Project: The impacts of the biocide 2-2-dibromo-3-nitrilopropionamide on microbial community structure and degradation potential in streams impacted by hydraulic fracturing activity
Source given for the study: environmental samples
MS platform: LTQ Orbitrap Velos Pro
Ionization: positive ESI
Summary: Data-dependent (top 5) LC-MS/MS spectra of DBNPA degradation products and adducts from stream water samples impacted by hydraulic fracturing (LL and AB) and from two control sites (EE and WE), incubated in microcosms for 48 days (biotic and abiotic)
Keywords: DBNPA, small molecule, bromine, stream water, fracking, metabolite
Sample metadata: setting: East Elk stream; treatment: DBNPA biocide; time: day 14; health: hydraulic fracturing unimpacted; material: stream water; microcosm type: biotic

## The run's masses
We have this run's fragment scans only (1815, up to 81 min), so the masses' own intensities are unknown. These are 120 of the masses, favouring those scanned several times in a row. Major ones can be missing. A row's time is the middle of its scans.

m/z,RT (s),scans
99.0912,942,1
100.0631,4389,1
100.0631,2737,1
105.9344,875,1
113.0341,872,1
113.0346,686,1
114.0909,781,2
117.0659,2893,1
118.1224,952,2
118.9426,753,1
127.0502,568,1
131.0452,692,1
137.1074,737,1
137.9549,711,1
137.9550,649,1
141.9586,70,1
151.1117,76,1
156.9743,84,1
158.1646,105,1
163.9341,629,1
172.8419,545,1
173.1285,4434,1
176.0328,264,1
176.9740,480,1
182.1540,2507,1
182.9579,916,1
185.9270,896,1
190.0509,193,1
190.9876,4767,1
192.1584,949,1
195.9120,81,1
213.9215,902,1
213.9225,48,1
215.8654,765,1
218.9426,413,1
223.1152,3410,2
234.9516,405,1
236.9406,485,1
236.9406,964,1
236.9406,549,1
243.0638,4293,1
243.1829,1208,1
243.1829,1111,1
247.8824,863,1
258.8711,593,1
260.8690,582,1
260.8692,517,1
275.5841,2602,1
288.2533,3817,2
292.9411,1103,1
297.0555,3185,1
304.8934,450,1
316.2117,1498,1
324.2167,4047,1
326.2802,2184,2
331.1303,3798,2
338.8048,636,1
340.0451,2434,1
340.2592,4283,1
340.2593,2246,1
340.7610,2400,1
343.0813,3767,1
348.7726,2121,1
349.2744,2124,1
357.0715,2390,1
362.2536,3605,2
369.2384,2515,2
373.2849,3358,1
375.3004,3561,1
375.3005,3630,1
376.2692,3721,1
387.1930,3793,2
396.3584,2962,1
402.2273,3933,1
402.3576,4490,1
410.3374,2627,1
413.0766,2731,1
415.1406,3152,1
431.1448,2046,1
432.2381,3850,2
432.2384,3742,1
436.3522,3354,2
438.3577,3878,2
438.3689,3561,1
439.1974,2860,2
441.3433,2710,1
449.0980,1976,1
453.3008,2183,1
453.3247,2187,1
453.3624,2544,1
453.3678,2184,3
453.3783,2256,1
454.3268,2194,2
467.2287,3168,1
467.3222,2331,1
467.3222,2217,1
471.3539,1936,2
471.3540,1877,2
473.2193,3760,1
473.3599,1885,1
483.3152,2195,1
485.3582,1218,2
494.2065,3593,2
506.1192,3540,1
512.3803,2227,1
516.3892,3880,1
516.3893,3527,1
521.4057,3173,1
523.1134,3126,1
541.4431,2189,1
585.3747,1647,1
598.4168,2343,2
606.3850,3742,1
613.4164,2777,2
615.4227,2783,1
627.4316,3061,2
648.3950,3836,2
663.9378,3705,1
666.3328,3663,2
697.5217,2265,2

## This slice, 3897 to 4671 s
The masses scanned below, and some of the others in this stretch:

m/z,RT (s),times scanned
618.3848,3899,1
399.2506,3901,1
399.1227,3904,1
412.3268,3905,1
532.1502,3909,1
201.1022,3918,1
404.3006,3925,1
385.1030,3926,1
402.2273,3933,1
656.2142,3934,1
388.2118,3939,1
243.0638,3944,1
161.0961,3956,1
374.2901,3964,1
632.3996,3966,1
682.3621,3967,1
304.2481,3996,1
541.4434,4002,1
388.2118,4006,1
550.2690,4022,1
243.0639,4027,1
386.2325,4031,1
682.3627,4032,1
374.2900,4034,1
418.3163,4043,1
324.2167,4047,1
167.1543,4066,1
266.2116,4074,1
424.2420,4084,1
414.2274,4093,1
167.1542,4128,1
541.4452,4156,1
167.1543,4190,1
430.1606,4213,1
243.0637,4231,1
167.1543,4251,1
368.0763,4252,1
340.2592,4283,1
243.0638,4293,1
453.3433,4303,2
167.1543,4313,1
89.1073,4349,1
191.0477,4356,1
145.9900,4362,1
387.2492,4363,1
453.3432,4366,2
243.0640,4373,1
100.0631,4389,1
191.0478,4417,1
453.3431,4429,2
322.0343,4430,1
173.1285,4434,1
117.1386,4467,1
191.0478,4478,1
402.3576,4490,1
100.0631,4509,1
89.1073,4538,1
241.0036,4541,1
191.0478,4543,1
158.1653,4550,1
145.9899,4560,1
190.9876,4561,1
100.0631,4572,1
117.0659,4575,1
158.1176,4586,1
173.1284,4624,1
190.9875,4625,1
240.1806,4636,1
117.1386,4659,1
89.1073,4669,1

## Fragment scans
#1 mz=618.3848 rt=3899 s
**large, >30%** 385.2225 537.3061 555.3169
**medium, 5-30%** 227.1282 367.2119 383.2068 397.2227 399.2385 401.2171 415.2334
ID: Formula candidates: C31H56NO11+ 0.22. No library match.

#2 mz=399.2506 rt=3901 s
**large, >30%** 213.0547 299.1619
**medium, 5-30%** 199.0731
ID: Ion C18H40O7P+, likely [M+H]+ of C18H39O7P; structure open. Confidence 0.89. Class: Organic phosphoric acids and derivatives.
Peak formulas, by exact mass:
- 199.0731 C6H16O5P+
- 299.1619 C12H28O6P+
Ranked candidates for C18H39O7P [M+H]+:
- Tri(butoxyethyl)phosphate, CCCCOCCOP(=O)(OCCOCCCC)OCCOCCCC, p=0.56
- tris[1-(2-methylpropoxy)ethyl] phosphate, CC(C)COC(C)OP(=O)(OC(C)OCC(C)C)OC(C)OCC(C)C, p=0.07
- none of these, p=0.37

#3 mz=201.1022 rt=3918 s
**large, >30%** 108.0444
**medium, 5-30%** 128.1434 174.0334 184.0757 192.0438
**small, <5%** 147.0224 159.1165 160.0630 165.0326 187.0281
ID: [M+H]+ of C12H12N2O, probably 4,4`-Oxydianiline, Nc1ccc(Oc2ccc(N)cc2)cc1. Confidence 0.86. Class: Benzene and substituted derivatives. This scan alone may not settle the call.
Peak formulas, by exact mass:
- 108.0444 C6H6NO+ (loss of C6H7N)
- 184.0757 C12H10NO+ (loss of NH3)
Ranked candidates for C12H12N2O [M+H]+:
- 4,4`-Oxydianiline, Nc1ccc(Oc2ccc(N)cc2)cc1, p=0.86
- none of these, p=0.14

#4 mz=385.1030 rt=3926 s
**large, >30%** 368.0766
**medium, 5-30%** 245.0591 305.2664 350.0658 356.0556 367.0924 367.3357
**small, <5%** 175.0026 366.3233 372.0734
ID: Precursor loses NH3 to 368.0766, H2O to 367.0924. Formula candidates: C19H17N2O7+ 0.71; C14H22N2NaO7S+ 0.10. If C19H17N2O7+: fragment formulas: 368.0766 C19H14NO7+, 367.0924 C19H15N2O6+, 350.0658 C19H12NO6+, 245.0591 C17H9O2+. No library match.

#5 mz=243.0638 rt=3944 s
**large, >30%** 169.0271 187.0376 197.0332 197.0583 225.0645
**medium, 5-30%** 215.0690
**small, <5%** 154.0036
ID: Precursor loses CO to 215.0690, CH2O2 to 197.0583. No confident formula. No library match.

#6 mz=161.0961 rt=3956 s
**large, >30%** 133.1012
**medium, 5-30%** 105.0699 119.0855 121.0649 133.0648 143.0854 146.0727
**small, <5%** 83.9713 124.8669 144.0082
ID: The ion is C11H13O+. Confidence 1.00.
Peak formulas, by exact mass:
- 105.0699 C8H9+ (loss of C3H4O)
- 119.0855 C9H11+ (loss of C2H2O)
- 121.0649 C8H9O+ (loss of C3H4)
- 133.0648 C9H9O+ (loss of C2H4)
- 133.1012 C10H13+ (loss of CO)
- 143.0854 C11H11+ (loss of H2O)
- 146.0727 C10H10O+•

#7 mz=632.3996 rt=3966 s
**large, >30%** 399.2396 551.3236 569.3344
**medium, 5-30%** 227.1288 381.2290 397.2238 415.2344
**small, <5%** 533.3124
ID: Formula candidates: C32H58NO11+ 0.26. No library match.

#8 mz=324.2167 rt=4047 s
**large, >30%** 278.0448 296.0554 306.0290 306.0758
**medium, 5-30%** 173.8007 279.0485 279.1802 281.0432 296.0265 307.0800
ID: Ion formula probably C18H30NO4+.

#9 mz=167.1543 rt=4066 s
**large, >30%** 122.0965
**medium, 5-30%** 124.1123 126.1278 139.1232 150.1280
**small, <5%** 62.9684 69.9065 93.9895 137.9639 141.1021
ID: The ion is C10H19N2+. Confidence 1.00.
Peak formulas, by exact mass:
- 122.0965 C8H12N+ (loss of C2H7N)
- 124.1123 C8H14N+ (loss of C2H5N)
- 126.1278 C8H16N+ (loss of C2H3N)
- 139.1232 C8H15N2+ (loss of C2H4)
- 150.1280 C10H16N+ (loss of NH3)

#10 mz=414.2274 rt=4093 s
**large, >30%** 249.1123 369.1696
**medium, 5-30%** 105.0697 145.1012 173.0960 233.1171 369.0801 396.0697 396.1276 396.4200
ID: Precursor loses C2H7N to 369.1696. Formula candidates: C24H32NO5+ 0.44. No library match.

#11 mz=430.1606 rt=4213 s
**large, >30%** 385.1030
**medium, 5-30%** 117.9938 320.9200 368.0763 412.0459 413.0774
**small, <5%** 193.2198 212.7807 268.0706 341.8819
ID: Precursor loses C2H7N to 385.1030. Formula candidates: C21H24N3O7+ 0.11. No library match.

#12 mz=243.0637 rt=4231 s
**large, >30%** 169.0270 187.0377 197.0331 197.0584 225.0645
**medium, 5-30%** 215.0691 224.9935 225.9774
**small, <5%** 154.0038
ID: Precursor loses CO to 215.0691, CH2O2 to 197.0584. No confident formula. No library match.

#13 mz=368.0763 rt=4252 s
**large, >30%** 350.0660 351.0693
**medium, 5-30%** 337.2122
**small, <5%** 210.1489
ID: Precursor loses H2O to 350.0660. Formula candidates: C14H19KNO8+ 0.09. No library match.

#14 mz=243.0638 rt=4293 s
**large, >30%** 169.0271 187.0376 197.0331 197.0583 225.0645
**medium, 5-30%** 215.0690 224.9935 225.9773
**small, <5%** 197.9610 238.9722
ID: Precursor loses CO to 215.0690, CH2O2 to 197.0583. No confident formula. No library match.

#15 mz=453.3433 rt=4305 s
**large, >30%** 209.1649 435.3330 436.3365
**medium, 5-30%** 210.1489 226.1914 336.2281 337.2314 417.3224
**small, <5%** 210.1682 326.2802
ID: The ion is C24H45N4O4+. Confidence 1.00. Class: Lactams.
Peak formulas, by exact mass:
- 209.1649 C12H21N2O+
- 210.1489 C12H20NO2+
- 226.1914 C12H24N3O+
- 336.2281 C18H30N3O3+
- 417.3224 C24H41N4O2+ (loss of 2 H2O)
- 435.3330 C24H43N4O3+ (loss of H2O)

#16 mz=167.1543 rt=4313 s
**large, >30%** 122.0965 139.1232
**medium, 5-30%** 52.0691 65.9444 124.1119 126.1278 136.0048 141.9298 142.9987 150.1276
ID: The ion is C10H19N2+. Confidence 1.00.
Peak formulas, by exact mass:
- 122.0965 C8H12N+ (loss of C2H7N)
- 124.1119 C8H14N+ (loss of C2H5N)
- 126.1278 C8H16N+ (loss of C2H3N)
- 139.1232 C8H15N2+ (loss of C2H4)
- 150.1276 C10H16N+ (loss of NH3)

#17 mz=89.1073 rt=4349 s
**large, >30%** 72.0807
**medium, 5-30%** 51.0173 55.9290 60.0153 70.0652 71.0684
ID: Ion C4H13N2+, likely [M+H]+ of C4H12N2; structure open. Confidence 0.97. Class: Organonitrogen compounds.
Peak formulas, by exact mass:
- 72.0807 C4H10N+ (loss of NH3)
Ranked candidates for C4H12N2 [M+H]+:
- 1,1-Dimethylethylenediamine, CN(C)CCN, p=0.07
- Putrescine, NCCCCN, p=0.04
- none of these, p=0.89

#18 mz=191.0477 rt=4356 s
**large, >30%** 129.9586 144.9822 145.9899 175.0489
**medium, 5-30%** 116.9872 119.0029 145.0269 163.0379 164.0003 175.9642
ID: Likely metal adduct ion. Confidence 0.59.

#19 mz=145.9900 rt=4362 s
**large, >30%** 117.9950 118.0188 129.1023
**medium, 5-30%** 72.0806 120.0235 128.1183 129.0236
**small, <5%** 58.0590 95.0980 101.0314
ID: Precursor loses CO to 117.9950. No confident formula. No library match.

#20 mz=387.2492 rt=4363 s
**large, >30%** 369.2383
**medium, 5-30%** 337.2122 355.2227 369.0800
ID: Ion C19H35N2O6+, likely [M+H]+ of C19H34N2O6; structure open. Confidence 0.98.
Peak formulas, by exact mass:
- 337.2122 C18H29N2O4+
- 355.2227 C18H31N2O5+ (loss of CH4O)
- 369.2383 C19H33N2O5+ (loss of H2O)
Ranked candidates for C19H34N2O6 [M+H]+:
- COC(=O)CCCCC(=O)NCCCCCCNC(=O)CCCCC(=O)O (in silico), p=0.14
- none of these, p=0.86

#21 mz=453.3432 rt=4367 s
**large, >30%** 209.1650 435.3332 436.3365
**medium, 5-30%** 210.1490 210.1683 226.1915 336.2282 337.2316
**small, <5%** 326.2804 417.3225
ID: The ion is C24H45N4O4+. Confidence 1.00. Class: Lactams.
Peak formulas, by exact mass:
- 209.1650 C12H21N2O+
- 210.1490 C12H20NO2+
- 226.1915 C12H24N3O+
- 336.2282 C18H30N3O3+
- 417.3225 C24H41N4O2+ (loss of 2 H2O)
- 435.3332 C24H43N4O3+ (loss of H2O)

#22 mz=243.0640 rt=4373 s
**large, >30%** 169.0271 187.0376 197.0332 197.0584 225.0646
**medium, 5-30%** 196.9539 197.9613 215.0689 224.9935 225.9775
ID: Precursor loses CO to 215.0689, CH2O2 to 197.0584. No confident formula. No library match.

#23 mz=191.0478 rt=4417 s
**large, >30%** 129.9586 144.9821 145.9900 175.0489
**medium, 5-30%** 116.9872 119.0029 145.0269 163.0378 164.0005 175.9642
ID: Likely metal adduct ion. Confidence 0.59.

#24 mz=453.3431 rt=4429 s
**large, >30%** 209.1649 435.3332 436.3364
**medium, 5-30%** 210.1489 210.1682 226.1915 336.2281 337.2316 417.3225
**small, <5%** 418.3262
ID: The ion is C24H45N4O4+. Confidence 1.00. Class: Lactams.
Peak formulas, by exact mass:
- 209.1649 C12H21N2O+
- 210.1489 C12H20NO2+
- 226.1915 C12H24N3O+
- 336.2281 C18H30N3O3+
- 417.3225 C24H41N4O2+ (loss of 2 H2O)
- 435.3332 C24H43N4O3+ (loss of H2O)

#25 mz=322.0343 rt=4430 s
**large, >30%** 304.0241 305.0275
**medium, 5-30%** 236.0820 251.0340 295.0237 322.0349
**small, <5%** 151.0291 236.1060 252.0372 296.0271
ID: Precursor loses H2O to 304.0241, HCN to 295.0237. No confident formula. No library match.

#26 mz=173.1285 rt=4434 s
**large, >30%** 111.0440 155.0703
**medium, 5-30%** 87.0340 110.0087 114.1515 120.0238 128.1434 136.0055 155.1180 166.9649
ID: Ion formula probably C8H17N2O2+. Some main peaks are unassigned, so the spectrum may be mixed.

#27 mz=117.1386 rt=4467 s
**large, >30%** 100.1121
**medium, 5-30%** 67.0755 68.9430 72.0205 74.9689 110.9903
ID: Ion C6H17N2+, likely [M+H]+ of C6H16N2; structure open. Confidence 0.99. Class: Organonitrogen compounds.
Peak formulas, by exact mass:
- 100.1121 C6H14N+ (loss of NH3)
Ranked candidates for C6H16N2 [M+H]+:
- 1,6-Hexanediamine, NCCCCCCN, p=0.47
- 2-propan-2-ylpropane-1,3-diamine, CC(C)C(CN)CN, p=0.06
- N',N'-diethylethane-1,2-diamine, CCN(CC)CCN, p=0.04
- none of these, p=0.43

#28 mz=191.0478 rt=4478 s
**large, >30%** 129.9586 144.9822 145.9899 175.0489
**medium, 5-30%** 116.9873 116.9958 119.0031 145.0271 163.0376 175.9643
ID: Likely metal adduct ion. Confidence 0.59.

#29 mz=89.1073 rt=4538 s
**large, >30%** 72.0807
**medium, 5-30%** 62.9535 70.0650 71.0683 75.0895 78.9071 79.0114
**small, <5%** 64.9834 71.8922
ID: Ion C4H13N2+, likely [M+H]+ of C4H12N2; structure open. Confidence 0.96. Class: Organonitrogen compounds.
Peak formulas, by exact mass:
- 72.0807 C4H10N+ (loss of NH3)
Ranked candidates for C4H12N2 [M+H]+:
- 1,1-Dimethylethylenediamine, CN(C)CCN, p=0.07
- Putrescine, NCCCCN, p=0.04
- none of these, p=0.89

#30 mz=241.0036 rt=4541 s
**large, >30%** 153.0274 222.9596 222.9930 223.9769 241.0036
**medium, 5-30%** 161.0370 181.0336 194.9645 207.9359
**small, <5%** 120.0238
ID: Precursor loses NH3 to 223.9769, H2O to 222.9930. No confident formula. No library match.

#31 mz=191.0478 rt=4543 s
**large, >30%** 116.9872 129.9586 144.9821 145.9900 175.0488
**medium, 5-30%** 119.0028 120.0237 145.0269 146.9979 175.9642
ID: Likely metal adduct ion. Confidence 0.59.

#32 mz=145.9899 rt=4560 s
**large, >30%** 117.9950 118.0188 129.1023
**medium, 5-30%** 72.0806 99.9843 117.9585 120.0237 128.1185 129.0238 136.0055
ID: Precursor loses CO to 117.9950, C2H4 to 117.9585. No confident formula. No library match.

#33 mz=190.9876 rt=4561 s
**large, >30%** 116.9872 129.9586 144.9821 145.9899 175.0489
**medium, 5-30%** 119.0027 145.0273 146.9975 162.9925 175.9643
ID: Likely iron adduct ion: FeC4H9NO4+. Confidence 0.97.

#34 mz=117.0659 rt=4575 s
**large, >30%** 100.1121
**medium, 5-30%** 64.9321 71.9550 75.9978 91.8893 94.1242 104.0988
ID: Ion C4H9N2O2+, likely [M+H]+ of C4H8N2O2; structure open. Some main peaks are unassigned, so the spectrum may be mixed.

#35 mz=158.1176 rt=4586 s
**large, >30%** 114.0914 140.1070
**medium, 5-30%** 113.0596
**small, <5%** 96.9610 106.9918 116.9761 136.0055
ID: Ion C8H16NO2+, likely [M+H]+ of C8H15NO2; structure open. Confidence 0.89.
Peak formulas, by exact mass:
- 113.0596 C6H9O2+ (loss of C2H7N)
- 114.0914 C6H12NO+ (loss of C2H4O)
- 140.1070 C8H14NO+ (loss of H2O)

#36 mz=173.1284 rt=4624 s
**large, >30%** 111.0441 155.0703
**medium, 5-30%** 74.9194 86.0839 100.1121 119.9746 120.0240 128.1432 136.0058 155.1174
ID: Ion formula probably C8H17N2O2+. Some main peaks are unassigned, so the spectrum may be mixed.

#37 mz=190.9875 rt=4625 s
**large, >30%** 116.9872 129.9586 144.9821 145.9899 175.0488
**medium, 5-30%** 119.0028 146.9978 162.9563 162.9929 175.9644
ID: Likely iron adduct ion: FeC4H9NO4+. Confidence 0.97.

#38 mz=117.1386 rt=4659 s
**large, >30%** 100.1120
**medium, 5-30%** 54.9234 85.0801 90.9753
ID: Ion C6H17N2+, likely [M+H]+ of C6H16N2; structure open. Confidence 0.99. Class: Organonitrogen compounds.
Peak formulas, by exact mass:
- 100.1120 C6H14N+ (loss of NH3)
Ranked candidates for C6H16N2 [M+H]+:
- 1,6-Hexanediamine, NCCCCCCN, p=0.32
- 2-ethylbutane-1,3-diamine, CCC(CN)C(C)N, p=0.04
- N',N'-diethylethane-1,2-diamine, CCN(CC)CCN, p=0.04
- none of these, p=0.60

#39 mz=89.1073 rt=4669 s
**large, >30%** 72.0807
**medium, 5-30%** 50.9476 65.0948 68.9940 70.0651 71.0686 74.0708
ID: Ion C4H13N2+, likely [M+H]+ of C4H12N2; structure open. Confidence 0.97. Class: Organonitrogen compounds.
Peak formulas, by exact mass:
- 72.0807 C4H10N+ (loss of NH3)
Ranked candidates for C4H12N2 [M+H]+:
- 1,1-Dimethylethylenediamine, CN(C)CCN, p=0.07
- Putrescine, NCCCCN, p=0.04
- none of these, p=0.89

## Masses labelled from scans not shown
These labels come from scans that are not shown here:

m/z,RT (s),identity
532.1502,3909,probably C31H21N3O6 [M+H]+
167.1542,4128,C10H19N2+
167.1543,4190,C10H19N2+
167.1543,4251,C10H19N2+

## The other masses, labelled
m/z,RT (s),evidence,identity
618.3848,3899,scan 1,unknown
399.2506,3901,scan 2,probably C18H39O7P [M+H]+
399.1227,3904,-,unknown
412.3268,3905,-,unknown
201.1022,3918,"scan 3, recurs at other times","likely 4,4`-Oxydianiline, C12H12N2O [M+H]+, usually a lab contaminant (perhaps background, or a peak's tail)"
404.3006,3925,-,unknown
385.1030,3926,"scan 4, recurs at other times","unknown (perhaps background, or a peak's tail)"
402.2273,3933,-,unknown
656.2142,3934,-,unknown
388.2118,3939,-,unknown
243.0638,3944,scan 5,unknown
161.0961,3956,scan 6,C11H13O+
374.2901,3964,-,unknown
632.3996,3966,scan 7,unknown
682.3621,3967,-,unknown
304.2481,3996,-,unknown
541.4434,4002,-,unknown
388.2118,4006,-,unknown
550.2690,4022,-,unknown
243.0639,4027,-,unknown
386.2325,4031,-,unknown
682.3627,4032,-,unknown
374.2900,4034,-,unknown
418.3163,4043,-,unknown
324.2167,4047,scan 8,tentatively C18H30NO4+
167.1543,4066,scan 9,C10H19N2+
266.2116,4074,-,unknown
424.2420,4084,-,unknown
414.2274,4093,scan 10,unknown
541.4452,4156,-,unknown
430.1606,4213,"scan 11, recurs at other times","unknown (perhaps background, or a peak's tail)"
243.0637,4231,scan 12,unknown
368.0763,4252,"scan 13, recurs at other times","unknown (perhaps background, or a peak's tail)"
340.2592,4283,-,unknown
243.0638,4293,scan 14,unknown
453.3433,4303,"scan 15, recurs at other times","C24H45N4O4+ (perhaps background, or a peak's tail)"
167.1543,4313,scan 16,C10H19N2+
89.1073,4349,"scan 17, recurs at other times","probably C4H12N2 [M+H]+ (perhaps background, or a peak's tail)"
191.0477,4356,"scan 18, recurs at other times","probably a metal adduct ion (perhaps background, or a peak's tail)"
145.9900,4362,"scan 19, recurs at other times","unknown (perhaps background, or a peak's tail)"
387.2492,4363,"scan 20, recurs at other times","probably C19H34N2O6 [M+H]+ (perhaps background, or a peak's tail)"
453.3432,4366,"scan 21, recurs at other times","C24H45N4O4+ (perhaps background, or a peak's tail)"
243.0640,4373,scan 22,unknown
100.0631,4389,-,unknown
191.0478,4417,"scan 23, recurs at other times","probably a metal adduct ion (perhaps background, or a peak's tail)"
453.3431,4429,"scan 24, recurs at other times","C24H45N4O4+ (perhaps background, or a peak's tail)"
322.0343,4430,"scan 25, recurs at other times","unknown (perhaps background, or a peak's tail)"
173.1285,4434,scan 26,tentatively C8H17N2O2+ (the spectrum may be mixed)
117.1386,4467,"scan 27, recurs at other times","probably C6H16N2 [M+H]+ (perhaps background, or a peak's tail)"
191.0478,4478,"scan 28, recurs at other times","probably a metal adduct ion (perhaps background, or a peak's tail)"
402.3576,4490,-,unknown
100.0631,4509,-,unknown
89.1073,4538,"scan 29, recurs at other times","probably C4H12N2 [M+H]+ (perhaps background, or a peak's tail)"
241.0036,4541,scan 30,unknown
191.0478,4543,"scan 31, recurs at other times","probably a metal adduct ion (perhaps background, or a peak's tail)"
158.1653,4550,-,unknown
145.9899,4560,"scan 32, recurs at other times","unknown (perhaps background, or a peak's tail)"
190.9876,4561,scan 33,probably an iron adduct ion
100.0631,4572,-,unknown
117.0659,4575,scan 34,probably C4H8N2O2 [M+H]+ (the spectrum may be mixed)
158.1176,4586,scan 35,probably C8H15NO2 [M+H]+
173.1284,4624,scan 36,tentatively C8H17N2O2+ (the spectrum may be mixed)
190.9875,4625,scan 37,probably an iron adduct ion
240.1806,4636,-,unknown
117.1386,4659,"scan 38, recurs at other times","probably C6H16N2 [M+H]+ (perhaps background, or a peak's tail)"
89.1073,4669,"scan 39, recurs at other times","probably C4H12N2 [M+H]+ (perhaps background, or a peak's tail)"